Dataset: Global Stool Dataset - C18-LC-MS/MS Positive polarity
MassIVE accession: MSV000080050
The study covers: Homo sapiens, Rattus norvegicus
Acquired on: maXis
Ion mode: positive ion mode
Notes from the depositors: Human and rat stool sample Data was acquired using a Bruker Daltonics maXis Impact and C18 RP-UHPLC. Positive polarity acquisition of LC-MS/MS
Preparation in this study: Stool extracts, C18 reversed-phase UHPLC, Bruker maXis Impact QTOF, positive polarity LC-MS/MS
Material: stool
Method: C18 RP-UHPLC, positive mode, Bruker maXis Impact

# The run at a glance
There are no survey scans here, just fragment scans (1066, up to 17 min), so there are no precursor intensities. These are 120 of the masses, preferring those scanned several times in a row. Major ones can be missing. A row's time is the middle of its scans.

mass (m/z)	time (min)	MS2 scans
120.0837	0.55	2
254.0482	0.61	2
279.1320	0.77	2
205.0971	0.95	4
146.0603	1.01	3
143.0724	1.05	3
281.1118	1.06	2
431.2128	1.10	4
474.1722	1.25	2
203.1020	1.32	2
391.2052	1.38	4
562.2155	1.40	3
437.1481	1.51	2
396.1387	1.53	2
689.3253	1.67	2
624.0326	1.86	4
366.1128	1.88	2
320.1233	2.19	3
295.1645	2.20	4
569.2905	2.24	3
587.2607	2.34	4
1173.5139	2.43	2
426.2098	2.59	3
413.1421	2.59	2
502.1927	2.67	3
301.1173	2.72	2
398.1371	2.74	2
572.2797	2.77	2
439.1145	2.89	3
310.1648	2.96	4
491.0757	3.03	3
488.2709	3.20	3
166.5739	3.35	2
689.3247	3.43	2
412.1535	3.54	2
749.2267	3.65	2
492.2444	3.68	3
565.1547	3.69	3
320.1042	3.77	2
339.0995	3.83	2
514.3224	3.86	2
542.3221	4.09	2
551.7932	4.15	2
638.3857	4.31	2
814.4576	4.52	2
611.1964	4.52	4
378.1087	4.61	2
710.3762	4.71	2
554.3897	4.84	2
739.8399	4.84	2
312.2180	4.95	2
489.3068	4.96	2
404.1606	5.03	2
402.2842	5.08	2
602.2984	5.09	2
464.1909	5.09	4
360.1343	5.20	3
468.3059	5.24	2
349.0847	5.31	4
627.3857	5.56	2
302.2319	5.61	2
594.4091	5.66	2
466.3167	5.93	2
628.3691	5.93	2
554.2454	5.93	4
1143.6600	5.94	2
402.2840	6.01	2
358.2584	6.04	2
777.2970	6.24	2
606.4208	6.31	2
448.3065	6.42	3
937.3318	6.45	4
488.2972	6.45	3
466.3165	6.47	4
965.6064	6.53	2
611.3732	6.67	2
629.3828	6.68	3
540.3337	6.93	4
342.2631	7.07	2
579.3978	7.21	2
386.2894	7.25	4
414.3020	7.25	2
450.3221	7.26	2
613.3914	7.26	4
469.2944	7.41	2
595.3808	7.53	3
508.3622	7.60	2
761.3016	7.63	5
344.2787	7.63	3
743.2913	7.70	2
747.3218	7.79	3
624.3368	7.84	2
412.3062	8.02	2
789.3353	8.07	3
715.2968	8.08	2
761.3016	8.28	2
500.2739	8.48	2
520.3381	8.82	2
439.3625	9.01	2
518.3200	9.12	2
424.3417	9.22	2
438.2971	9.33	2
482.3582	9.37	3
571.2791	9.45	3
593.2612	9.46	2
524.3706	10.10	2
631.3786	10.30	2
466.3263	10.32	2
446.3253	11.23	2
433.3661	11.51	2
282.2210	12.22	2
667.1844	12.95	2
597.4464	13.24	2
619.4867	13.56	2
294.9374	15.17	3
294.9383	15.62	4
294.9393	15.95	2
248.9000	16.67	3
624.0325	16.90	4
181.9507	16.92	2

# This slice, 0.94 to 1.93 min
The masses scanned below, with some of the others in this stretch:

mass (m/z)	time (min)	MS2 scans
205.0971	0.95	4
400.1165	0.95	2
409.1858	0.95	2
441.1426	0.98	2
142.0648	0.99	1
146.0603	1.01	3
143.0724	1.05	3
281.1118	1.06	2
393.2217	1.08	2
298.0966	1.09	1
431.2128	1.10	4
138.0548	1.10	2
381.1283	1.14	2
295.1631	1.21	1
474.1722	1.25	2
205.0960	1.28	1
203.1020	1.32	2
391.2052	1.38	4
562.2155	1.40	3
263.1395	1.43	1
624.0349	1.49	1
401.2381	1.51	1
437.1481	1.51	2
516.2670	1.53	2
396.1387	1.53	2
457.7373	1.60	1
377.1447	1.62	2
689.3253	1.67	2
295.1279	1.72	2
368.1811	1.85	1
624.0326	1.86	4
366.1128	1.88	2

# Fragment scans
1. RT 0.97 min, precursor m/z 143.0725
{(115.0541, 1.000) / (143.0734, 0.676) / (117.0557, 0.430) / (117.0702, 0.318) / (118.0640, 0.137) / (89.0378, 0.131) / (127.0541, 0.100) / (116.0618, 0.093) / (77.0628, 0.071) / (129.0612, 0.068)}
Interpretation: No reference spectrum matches. Formula: undetermined. Low-mass fragments fit 127.0541 C10H7+.

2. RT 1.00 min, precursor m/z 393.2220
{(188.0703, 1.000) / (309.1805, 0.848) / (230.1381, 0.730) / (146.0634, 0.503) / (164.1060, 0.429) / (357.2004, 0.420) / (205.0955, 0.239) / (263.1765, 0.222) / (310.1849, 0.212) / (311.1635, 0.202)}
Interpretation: Ion C17H33N2O8+, likely [M+H]+ of C17H32N2O8; structure open. Likely class: Carboxylic acids and derivatives. This scan alone may not settle the call.
Fragment ions: 357.2004: C17H29N2O6+ (loss of 2 H2O) | 309.1805: C16H25N2O4+ | 263.1765: C15H23N2O2+ | 230.1381: C11H20NO4+ (loss of C6H13NO4) | 205.0955: C11H13N2O2+ | 188.0703: C11H10NO2+ | 164.1060: C10H14NO+

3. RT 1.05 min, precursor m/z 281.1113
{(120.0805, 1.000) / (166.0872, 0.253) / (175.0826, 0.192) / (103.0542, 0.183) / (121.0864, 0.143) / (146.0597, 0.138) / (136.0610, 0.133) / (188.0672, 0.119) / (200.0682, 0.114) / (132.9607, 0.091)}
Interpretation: Likely Asp-Phe, NC(CC(=O)O)C(=O)NC(Cc1ccccc1)C(=O)O or a close isomer (C13H16N2O5, [M+H]+).
Fragment ions: 200.0682: C12H10NO2+ | 166.0872: C9H12NO2+ (loss of C4H5NO3) | 146.0597: C9H8NO+ (loss of C4H9NO4) | 136.0610: C4H10NO4+ (loss of C9H7NO) | 120.0805: C8H10N+ (loss of C5H7NO5) | 103.0542: C8H7+ (loss of C5H10N2O5)

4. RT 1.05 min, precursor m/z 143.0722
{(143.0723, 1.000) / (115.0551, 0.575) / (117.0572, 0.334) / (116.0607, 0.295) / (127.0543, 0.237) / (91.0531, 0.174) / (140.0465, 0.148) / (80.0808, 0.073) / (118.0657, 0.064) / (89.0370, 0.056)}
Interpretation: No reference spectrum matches. Formula: undetermined. Losses from the precursor: HCN to 116.0607. Low-mass fragments fit 127.0543 C10H7+.

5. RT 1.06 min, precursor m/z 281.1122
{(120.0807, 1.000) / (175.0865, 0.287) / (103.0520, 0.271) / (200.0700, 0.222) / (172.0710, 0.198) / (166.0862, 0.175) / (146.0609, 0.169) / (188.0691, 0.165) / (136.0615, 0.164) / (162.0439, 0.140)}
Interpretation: Likely Asp-Phe, NC(CC(=O)O)C(=O)NC(Cc1ccccc1)C(=O)O or a close isomer (C13H16N2O5, [M+H]+).
Fragment ions: 200.0700: C12H10NO2+ | 188.0691: C11H10NO2+ (loss of C2H7NO3) | 175.0865: C10H11N2O+ (loss of C3H6O4) | 166.0862: C9H12NO2+ (loss of C4H5NO3) | 146.0609: C9H8NO+ (loss of C4H9NO4) | 136.0615: C4H10NO4+ (loss of C9H7NO) | 120.0807: C8H10N+ (loss of C5H7NO5)

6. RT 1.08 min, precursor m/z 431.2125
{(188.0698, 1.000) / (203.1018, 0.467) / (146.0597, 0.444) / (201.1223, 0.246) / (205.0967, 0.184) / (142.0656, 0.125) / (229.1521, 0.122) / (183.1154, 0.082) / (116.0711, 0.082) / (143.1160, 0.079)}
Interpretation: Best ion formula, uncertain: C18H31N4O8+. This scan alone may not settle the call.
Fragment ions: 229.1521: C11H21N2O3+ | 205.0967: C11H13N2O2+ | 203.1018: C8H15N2O4+ | 201.1223: C9H17N2O3+ | 188.0698: C11H10NO2+ | 183.1154: C14H15+ | 146.0597: C9H8NO+ | 143.1160: C7H15N2O+ | 142.0656: C10H8N+ | 116.0711: C5H10NO2+

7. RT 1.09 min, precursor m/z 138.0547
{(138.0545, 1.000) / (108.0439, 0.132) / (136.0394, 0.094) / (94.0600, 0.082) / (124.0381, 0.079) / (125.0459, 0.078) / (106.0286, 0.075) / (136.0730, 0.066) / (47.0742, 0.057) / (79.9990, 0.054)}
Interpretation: The ion is C7H8NO2+.

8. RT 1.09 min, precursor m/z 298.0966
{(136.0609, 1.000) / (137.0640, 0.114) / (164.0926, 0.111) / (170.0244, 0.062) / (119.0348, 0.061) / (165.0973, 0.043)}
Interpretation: [M+H]+ of C11H15N5O3S, probably 5'-methylthioadenosine, CSCC1OC(n2cnc3c(N)ncnc32)C(O)C1O.
Fragment ions: 164.0926: C7H10N5+ (loss of C4H6O3S) | 136.0609: C5H6N5+ protonated adenine | 119.0348: C5H3N4+ (loss of C6H13NO3S)
Structure candidates for C11H15N5O3S [M+H]+, most likely first: 5'-methylthioadenosine, CSCC1OC(n2cnc3c(N)ncnc32)C(O)C1O, p=80% | CSC1C(O)C(CO)OC1n1cnc2c(N)ncnc21, p=4% | other, p=16%

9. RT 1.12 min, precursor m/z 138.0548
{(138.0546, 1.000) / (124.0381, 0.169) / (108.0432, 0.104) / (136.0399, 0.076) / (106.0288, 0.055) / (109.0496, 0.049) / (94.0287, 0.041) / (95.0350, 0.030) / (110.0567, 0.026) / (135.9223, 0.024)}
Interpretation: The ion is C7H8NO2+.
Fragment ions: 138.0546: C7H8NO2+ (precursor) | 124.0381: C6H6NO2+ (loss of CH2) | 108.0432: C6H6NO+ (loss of CH2O) | 106.0288: C6H4NO+ (loss of CH4O) | 94.0287: C5H4NO+ (loss of C2H4O)

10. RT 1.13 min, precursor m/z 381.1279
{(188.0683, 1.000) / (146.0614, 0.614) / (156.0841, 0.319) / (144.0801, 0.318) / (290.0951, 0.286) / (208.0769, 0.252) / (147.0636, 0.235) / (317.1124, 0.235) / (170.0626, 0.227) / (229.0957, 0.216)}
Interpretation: Ion C17H21N2O8+, likely [M+H]+ of C17H20N2O8; structure open. This scan alone may not settle the call.
Fragment ions: 317.1124: C16H17N2O5+ (loss of CH2O2 + H2O) | 229.0957: C13H13N2O2+ (loss of C4H8O6) | 208.0769: C14H10NO+ | 188.0683: C11H10NO2+ (loss of C6H11NO6) | 146.0614: C9H8NO+ | 144.0801: C10H10N+

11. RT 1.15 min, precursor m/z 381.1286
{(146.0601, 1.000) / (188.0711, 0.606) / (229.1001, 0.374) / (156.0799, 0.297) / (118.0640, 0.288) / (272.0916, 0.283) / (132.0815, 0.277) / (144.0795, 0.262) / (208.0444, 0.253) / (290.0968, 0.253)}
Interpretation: Ion C17H21N2O8+, likely [M+H]+ of C17H20N2O8; structure open.
Fragment ions: 272.0916: C15H14NO4+ (loss of C2H7NO4) | 208.0444: C6H10NO7+ (loss of C11H11NO) | 188.0711: C11H10NO2+ (loss of C6H11NO6) | 156.0799: C11H10N+ | 146.0601: C9H8NO+ | 144.0795: C10H10N+ | 132.0815: C9H10N+ | 118.0640: C8H8N+

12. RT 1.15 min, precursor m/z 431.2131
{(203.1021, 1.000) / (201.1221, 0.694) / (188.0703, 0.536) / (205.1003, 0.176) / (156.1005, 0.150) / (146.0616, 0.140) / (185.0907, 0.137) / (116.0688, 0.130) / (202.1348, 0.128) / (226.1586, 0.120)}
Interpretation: Best ion formula, uncertain: C18H31N4O8+. This scan alone may not settle the call.
Fragment ions: 226.1586: C16H20N+ | 205.1003: C16H13+ | 203.1021: C8H15N2O4+ | 201.1221: C9H17N2O3+ | 188.0703: C11H10NO2+ | 185.0907: C8H13N2O3+ | 156.1005: C8H14NO2+

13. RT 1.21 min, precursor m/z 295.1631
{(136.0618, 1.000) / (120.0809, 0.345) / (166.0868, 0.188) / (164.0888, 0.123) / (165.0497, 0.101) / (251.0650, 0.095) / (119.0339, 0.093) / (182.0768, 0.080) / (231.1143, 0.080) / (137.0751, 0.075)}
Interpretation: Best ion formula, uncertain: C15H23N2O4+. This scan alone may not settle the call.
Fragment ions: 231.1143: C13H15N2O2+ | 166.0868: C9H12NO2+ (loss of C6H11NO2) | 120.0809: C8H10N+ (loss of C7H13NO4) | 119.0339: C4H7O4+ (loss of C11H16N2)

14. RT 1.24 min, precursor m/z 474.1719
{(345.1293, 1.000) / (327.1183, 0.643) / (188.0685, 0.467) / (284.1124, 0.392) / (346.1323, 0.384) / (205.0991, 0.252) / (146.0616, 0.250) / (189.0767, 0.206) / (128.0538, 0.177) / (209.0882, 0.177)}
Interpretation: [M+H]+ of C20H23N7O7; best candidate, uncertain: Folinic acid, Nc1nc(=O)c2c([nH]1)NCC(CNc1ccc(C(=O)NC(CCC(=O)O)C(=O)O)cc1)N2C=O.
Fragment ions: 345.1293: C15H17N6O4+ (loss of C5H7NO3) | 209.0882: C5H13N4O5+
Structure candidates for C20H23N7O7 [M+H]+, most likely first: Folinic acid, Nc1nc(=O)c2c([nH]1)NCC(CNc1ccc(C(=O)NC(CCC(=O)O)C(=O)O)cc1)N2C=O, p=56% | other, p=44%

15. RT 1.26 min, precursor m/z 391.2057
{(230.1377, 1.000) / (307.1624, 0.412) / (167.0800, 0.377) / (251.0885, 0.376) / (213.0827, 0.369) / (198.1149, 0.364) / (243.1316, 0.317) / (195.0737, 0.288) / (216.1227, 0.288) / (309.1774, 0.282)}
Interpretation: Ion C17H31N2O8+, likely [M+H]+ of C17H30N2O8; structure open. Likely class: Carboxylic acids and derivatives. This scan alone may not settle the call.
Fragment ions: 307.1624: C16H23N2O4+ | 251.0885: C8H15N2O7+ (loss of C9H16O) | 243.1316: C11H19N2O4+ (loss of C6H12O4) | 230.1377: C11H20NO4+ (loss of C6H11NO4) | 216.1227: C10H18NO4+ (loss of C7H13NO4) | 167.0800: C8H11N2O2+
Structure candidates for C17H30N2O8 [M+H]+, most likely first: CC(C)CC(NCC(=O)C(O)C(O)C(O)CO)C(=O)N1CCCC1C(=O)O (in silico), p=10% | CCC(C)C(NCC(=O)C(O)C(O)C(O)CO)C(=O)N1CCCC1C(=O)O (in silico), p=3% | other, p=87%

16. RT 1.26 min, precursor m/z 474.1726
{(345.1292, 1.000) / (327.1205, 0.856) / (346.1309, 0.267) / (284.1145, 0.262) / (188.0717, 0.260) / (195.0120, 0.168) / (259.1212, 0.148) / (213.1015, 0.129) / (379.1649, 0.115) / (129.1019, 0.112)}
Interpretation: [M+H]+ of C20H23N7O7; best candidate, uncertain: Folinic acid, Nc1nc(=O)c2c([nH]1)NCC(CNc1ccc(C(=O)NC(CCC(=O)O)C(=O)O)cc1)N2C=O.
Fragment ions: 345.1292: C15H17N6O4+ (loss of C5H7NO3) | 213.1015: C13H13N2O+ | 188.0717: C11H10NO2+ | 129.1019: C6H13N2O+
Structure candidates for C20H23N7O7 [M+H]+, most likely first: Folinic acid, Nc1nc(=O)c2c([nH]1)NCC(CNc1ccc(C(=O)NC(CCC(=O)O)C(=O)O)cc1)N2C=O, p=56% | other, p=44%

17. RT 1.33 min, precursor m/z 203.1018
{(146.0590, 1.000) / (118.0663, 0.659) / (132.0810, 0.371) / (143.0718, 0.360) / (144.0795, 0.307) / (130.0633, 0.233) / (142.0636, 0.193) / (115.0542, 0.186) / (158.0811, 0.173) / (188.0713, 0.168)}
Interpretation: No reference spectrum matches. Formula: undetermined. Losses from the precursor: CH3NO to 158.0811.

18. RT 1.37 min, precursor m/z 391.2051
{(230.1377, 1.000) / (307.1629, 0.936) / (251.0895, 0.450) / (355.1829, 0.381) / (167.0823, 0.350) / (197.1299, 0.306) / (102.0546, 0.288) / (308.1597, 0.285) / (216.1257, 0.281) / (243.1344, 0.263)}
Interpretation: Ion C17H31N2O8+, likely [M+H]+ of C17H30N2O8; structure open. Likely class: Carboxylic acids and derivatives. This scan alone may not settle the call.
Fragment ions: 355.1829: C17H27N2O6+ (loss of 2 H2O) | 307.1629: C16H23N2O4+ | 243.1344: C11H19N2O4+ (loss of C6H12O4) | 230.1377: C11H20NO4+ (loss of C6H11NO4) | 167.0823: C8H11N2O2+ | 102.0546: C4H8NO2+
Structure candidates for C17H30N2O8 [M+H]+, most likely first: CC(C)CC(NCC(=O)C(O)C(O)C(O)CO)C(=O)N1CCCC1C(=O)O (in silico), p=14% | other, p=86%

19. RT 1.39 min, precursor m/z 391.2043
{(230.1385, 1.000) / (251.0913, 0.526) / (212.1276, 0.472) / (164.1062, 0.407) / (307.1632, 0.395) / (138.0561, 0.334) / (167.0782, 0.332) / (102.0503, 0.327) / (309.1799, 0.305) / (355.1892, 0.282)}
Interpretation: Ion C17H31N2O8+, likely [M+H]+ of C17H30N2O8; structure open. Likely class: Carboxylic acids and derivatives. This scan alone may not settle the call.
Fragment ions: 355.1892: C17H27N2O6+ (loss of 2 H2O) | 309.1799: C16H25N2O4+ | 307.1632: C16H23N2O4+ | 230.1385: C11H20NO4+ (loss of C6H11NO4) | 212.1276: C11H18NO3+ (loss of C6H13NO5) | 164.1062: C10H14NO+ | 138.0561: C7H8NO2+
Structure candidates for C17H30N2O8 [M+H]+, most likely first: CC(C)CC(NCC(=O)C(O)C(O)C(O)CO)C(=O)N1CCCC1C(=O)O (in silico), p=10% | CCC(C)C(NCC(=O)C(O)C(O)C(O)CO)C(=O)N1CCCC1C(=O)O (in silico), p=3% | other, p=87%

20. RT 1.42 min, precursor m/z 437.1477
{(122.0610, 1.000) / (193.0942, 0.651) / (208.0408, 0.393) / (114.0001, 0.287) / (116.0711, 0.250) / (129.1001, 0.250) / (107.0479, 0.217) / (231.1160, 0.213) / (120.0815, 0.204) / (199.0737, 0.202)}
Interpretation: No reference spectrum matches. Candidate ion formulas, none certain: C19H25N4O6S+ 0.12. Low-mass fragments fit 116.0711 C5H10NO2+.

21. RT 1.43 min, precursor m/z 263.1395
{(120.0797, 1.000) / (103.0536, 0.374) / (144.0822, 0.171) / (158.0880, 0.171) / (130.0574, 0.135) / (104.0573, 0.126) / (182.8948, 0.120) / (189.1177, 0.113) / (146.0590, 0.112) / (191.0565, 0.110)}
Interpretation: Ion C14H19N2O3+, likely [M+H]+ of C14H18N2O3; structure open. This scan alone may not settle the call.
Fragment ions: 146.0590: C9H8NO+ (loss of C5H11NO2) | 120.0797: C8H10N+ (loss of C6H9NO3) | 103.0536: C8H7+ (loss of C6H12N2O3)
Structure candidates for C14H18N2O3 [M+H]+, most likely first: NC(Cc1c[nH]c2ccccc12)C(=O)OCCCO (in silico), p=16% | 2-methoxyethyl (2S)-2-amino-3-(1H-indol-3-yl)propanoate, COCCOC(=O)C(N)Cc1c[nH]c2ccccc12, p=7% | other, p=77%

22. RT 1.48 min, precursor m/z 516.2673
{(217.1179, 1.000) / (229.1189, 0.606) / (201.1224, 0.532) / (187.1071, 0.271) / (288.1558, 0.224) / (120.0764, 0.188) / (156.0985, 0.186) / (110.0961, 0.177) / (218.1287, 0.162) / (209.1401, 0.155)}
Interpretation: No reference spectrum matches. Formula: undetermined.

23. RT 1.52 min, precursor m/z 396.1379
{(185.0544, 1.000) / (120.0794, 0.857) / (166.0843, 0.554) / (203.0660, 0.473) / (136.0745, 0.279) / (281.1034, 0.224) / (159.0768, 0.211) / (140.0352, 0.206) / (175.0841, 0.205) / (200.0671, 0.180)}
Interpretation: Ion C17H22N3O8+, likely [M+H]+ of C17H21N3O8; structure open.
Fragment ions: 281.1034: C14H17O6+ (loss of C3H5N3O2) | 203.0660: C7H11N2O5+ (loss of C10H11NO3) | 200.0671: C7H10N3O4+ (loss of C10H12O4) | 185.0544: C7H9N2O4+ | 166.0843: C9H12NO2+ | 159.0768: C6H11N2O3+ | 140.0352: C6H6NO3+ | 136.0745: C8H10NO+ | 120.0794: C8H10N+

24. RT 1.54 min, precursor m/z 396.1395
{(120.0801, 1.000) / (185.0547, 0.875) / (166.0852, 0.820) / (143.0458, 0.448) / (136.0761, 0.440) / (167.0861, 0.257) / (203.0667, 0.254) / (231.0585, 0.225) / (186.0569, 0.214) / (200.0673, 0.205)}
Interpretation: Best ion formula, uncertain: C17H22N3O8+.
Fragment ions: 231.0585: C8H11N2O6+ (loss of C9H11NO2) | 203.0667: C7H11N2O5+ (loss of C10H11NO3) | 185.0547: C7H9N2O4+ | 166.0852: C9H12NO2+ | 143.0458: C5H7N2O3+ | 136.0761: C8H10NO+ | 120.0801: C8H10N+
Structure candidates for C17H21N3O8 [M+H]+, most likely first: Asp-Asp-Phe, NC(CC(=O)O)C(=O)NC(CC(=O)O)C(=O)NC(Cc1ccccc1)C(=O)O, p=22% | NC(CC(=O)NC(CC(=O)O)C(=O)NC(Cc1ccccc1)C(=O)O)C(=O)O, p=4% | other, p=74%

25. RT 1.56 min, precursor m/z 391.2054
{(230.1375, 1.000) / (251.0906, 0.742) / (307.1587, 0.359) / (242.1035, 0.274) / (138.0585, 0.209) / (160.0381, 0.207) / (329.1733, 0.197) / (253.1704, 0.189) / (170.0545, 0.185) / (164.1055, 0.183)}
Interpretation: Ion C17H31N2O8+, likely [M+H]+ of C17H30N2O8; structure open. This scan alone may not settle the call.
Fragment ions: 329.1733: C15H25N2O6+ (loss of C2H6O2) | 242.1035: C11H16NO5+ (loss of C6H15NO3) | 230.1375: C11H20NO4+ (loss of C6H11NO4) | 164.1055: C10H14NO+ | 160.0381: C9H6NO2+
Structure candidates for C17H30N2O8 [M+H]+, most likely first: CC(C)CC(NCC(=O)C(O)C(O)C(O)CO)C(=O)N1CCCC1C(=O)O (in silico), p=14% | other, p=86%

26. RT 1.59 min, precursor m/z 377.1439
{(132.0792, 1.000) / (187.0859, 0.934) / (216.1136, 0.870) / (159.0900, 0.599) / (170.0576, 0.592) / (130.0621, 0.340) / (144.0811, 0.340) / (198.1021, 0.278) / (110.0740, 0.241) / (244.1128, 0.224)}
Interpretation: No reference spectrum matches. Formula: undetermined.

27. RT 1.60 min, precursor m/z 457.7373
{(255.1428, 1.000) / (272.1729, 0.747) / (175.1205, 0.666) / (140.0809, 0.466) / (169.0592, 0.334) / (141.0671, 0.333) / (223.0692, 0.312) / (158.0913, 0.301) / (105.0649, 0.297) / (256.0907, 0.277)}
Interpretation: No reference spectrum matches. Formula: undetermined.

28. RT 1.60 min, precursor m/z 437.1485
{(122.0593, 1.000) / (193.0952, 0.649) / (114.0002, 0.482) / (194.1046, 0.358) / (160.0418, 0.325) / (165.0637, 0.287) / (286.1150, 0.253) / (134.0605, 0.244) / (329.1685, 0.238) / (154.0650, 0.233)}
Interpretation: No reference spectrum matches. Candidate ion formulas, none certain: C19H25N4O6S+ 0.11.

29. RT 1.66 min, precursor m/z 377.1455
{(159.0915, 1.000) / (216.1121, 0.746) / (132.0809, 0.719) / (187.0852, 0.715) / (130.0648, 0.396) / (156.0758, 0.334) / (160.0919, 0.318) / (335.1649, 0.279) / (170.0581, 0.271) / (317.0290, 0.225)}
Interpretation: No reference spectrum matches. Candidate ion formulas, none certain: C17H21N4O6+ 0.13. Low-mass fragments fit 132.0809 C9H10N+.

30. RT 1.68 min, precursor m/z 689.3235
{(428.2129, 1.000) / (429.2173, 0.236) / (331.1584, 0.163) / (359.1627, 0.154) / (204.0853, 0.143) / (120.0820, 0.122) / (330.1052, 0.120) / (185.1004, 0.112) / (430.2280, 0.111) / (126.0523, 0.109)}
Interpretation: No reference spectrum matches. Formula: undetermined.

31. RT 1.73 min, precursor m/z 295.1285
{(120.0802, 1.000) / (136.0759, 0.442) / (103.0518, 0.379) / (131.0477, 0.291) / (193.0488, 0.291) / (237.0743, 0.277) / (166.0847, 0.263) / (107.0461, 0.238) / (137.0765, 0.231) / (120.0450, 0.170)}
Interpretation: Best ion formula, uncertain: C14H19N2O5+. Likely class: Carboxylic acids and derivatives.
Fragment ions: 237.0743: C12H13O5+ (loss of C2H6N2) | 193.0488: C10H9O4+ (loss of C4H10N2O) | 166.0847: C9H12NO2+ (loss of C5H7NO3) | 136.0759: C8H10NO+ (loss of C6H9NO4) | 131.0477: C9H7O+ (loss of C5H12N2O4) | 120.0802: C8H10N+ (loss of C6H9NO5) | 120.0450: C7H6NO+ (loss of C7H13NO4) | 107.0461: C2H7N2O3+ (loss of C12H12O2)
Structure candidates for C14H18N2O5 [M+H]+, most likely first: Glutamylphenylalanine, NC(CCC(=O)NC(Cc1ccccc1)C(=O)O)C(=O)O, p=26% | Gaburedin A, O=C(O)CCCNC(=O)NC(Cc1ccccc1)C(=O)O, p=5% | other, p=69%

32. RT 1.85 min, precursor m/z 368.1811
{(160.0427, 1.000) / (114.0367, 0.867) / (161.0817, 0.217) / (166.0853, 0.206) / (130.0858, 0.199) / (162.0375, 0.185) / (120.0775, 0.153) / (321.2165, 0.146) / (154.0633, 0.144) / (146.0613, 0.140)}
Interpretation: Best ion formula, uncertain: C17H26N3O6+. This spectrum alone may not be enough to confirm it.

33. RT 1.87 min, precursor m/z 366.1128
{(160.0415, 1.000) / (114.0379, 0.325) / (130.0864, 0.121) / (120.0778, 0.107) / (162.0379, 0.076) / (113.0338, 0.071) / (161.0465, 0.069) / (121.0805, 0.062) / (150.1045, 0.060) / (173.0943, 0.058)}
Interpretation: Ion C16H20N3O5S+, likely [M+H]+ of C16H19N3O5S; structure open.
Fragment ions: 160.0415: C6H10NO2S+ | 130.0864: C6H12NO2+ | 121.0805: C4H13N2S+ | 114.0379: C5H8NS+ | 113.0338: C4H5N2O2+

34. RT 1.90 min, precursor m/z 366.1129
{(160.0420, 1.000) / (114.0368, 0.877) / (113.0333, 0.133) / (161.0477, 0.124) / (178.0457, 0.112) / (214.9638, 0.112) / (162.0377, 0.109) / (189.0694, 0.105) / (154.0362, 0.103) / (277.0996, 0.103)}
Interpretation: [M+H]+ of C16H19N3O5S; a weak lead is Amoxicillin, CC1(C)SC2C(NC(=O)C(N)c3ccc(O)cc3)C(=O)N2C1C(=O)O or something close to it.
Fragment ions: 277.0996: C14H17N2O2S+ (loss of C2H3NO3) | 178.0457: C4H8N3O5+ (loss of C12H12S) | 160.0420: C6H10NO2S+ | 114.0368: C5H8NS+ | 113.0333: C4H5N2O2+

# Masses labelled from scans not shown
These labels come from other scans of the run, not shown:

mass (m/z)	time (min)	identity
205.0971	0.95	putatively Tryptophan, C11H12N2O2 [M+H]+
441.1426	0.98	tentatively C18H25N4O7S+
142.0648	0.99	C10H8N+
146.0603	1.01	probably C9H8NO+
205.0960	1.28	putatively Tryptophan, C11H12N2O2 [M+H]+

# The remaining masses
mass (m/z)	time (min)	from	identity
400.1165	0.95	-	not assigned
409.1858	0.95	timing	probably [2M+H]+ of the molecule that gives 205.0971 (putatively Tryptophan)
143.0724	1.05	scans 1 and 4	not assigned
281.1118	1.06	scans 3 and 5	likely Asp-Phe or an isomer, C13H16N2O5 [M+H]+
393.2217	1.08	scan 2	probably C17H32N2O8 [M+H]+
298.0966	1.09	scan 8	likely 5'-methylthioadenosine, C11H15N5O3S [M+H]+
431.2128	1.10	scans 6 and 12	tentatively C18H31N4O8+
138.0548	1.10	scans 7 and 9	probably C7H8NO2+
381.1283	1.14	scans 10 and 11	probably C17H20N2O8 [M+H]+
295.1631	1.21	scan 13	tentatively C15H23N2O4+
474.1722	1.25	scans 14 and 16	tentatively Folinic acid, C20H23N7O7 [M+H]+
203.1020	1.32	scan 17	not assigned
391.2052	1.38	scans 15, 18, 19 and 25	probably C17H30N2O8 [M+H]+
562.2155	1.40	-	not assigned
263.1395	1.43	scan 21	probably C14H18N2O3 [M+H]+
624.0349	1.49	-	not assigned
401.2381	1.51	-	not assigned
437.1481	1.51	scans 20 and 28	not assigned
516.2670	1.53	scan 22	not assigned
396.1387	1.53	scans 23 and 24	probably C17H21N3O8 [M+H]+
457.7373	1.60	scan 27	not assigned
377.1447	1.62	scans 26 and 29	not assigned
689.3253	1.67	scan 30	not assigned
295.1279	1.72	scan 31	tentatively C14H19N2O5+
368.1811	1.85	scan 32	tentatively C17H26N3O6+
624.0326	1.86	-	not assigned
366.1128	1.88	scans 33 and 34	tentatively Amoxicillin or an isomer, C16H19N3O5S [M+H]+

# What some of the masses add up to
- At 0.95 min, 2 masses probably come from one molecule, putatively Tryptophan (C11H12N2O2): 205.0971 [M+H]+ and 409.1858 [2M+H]+.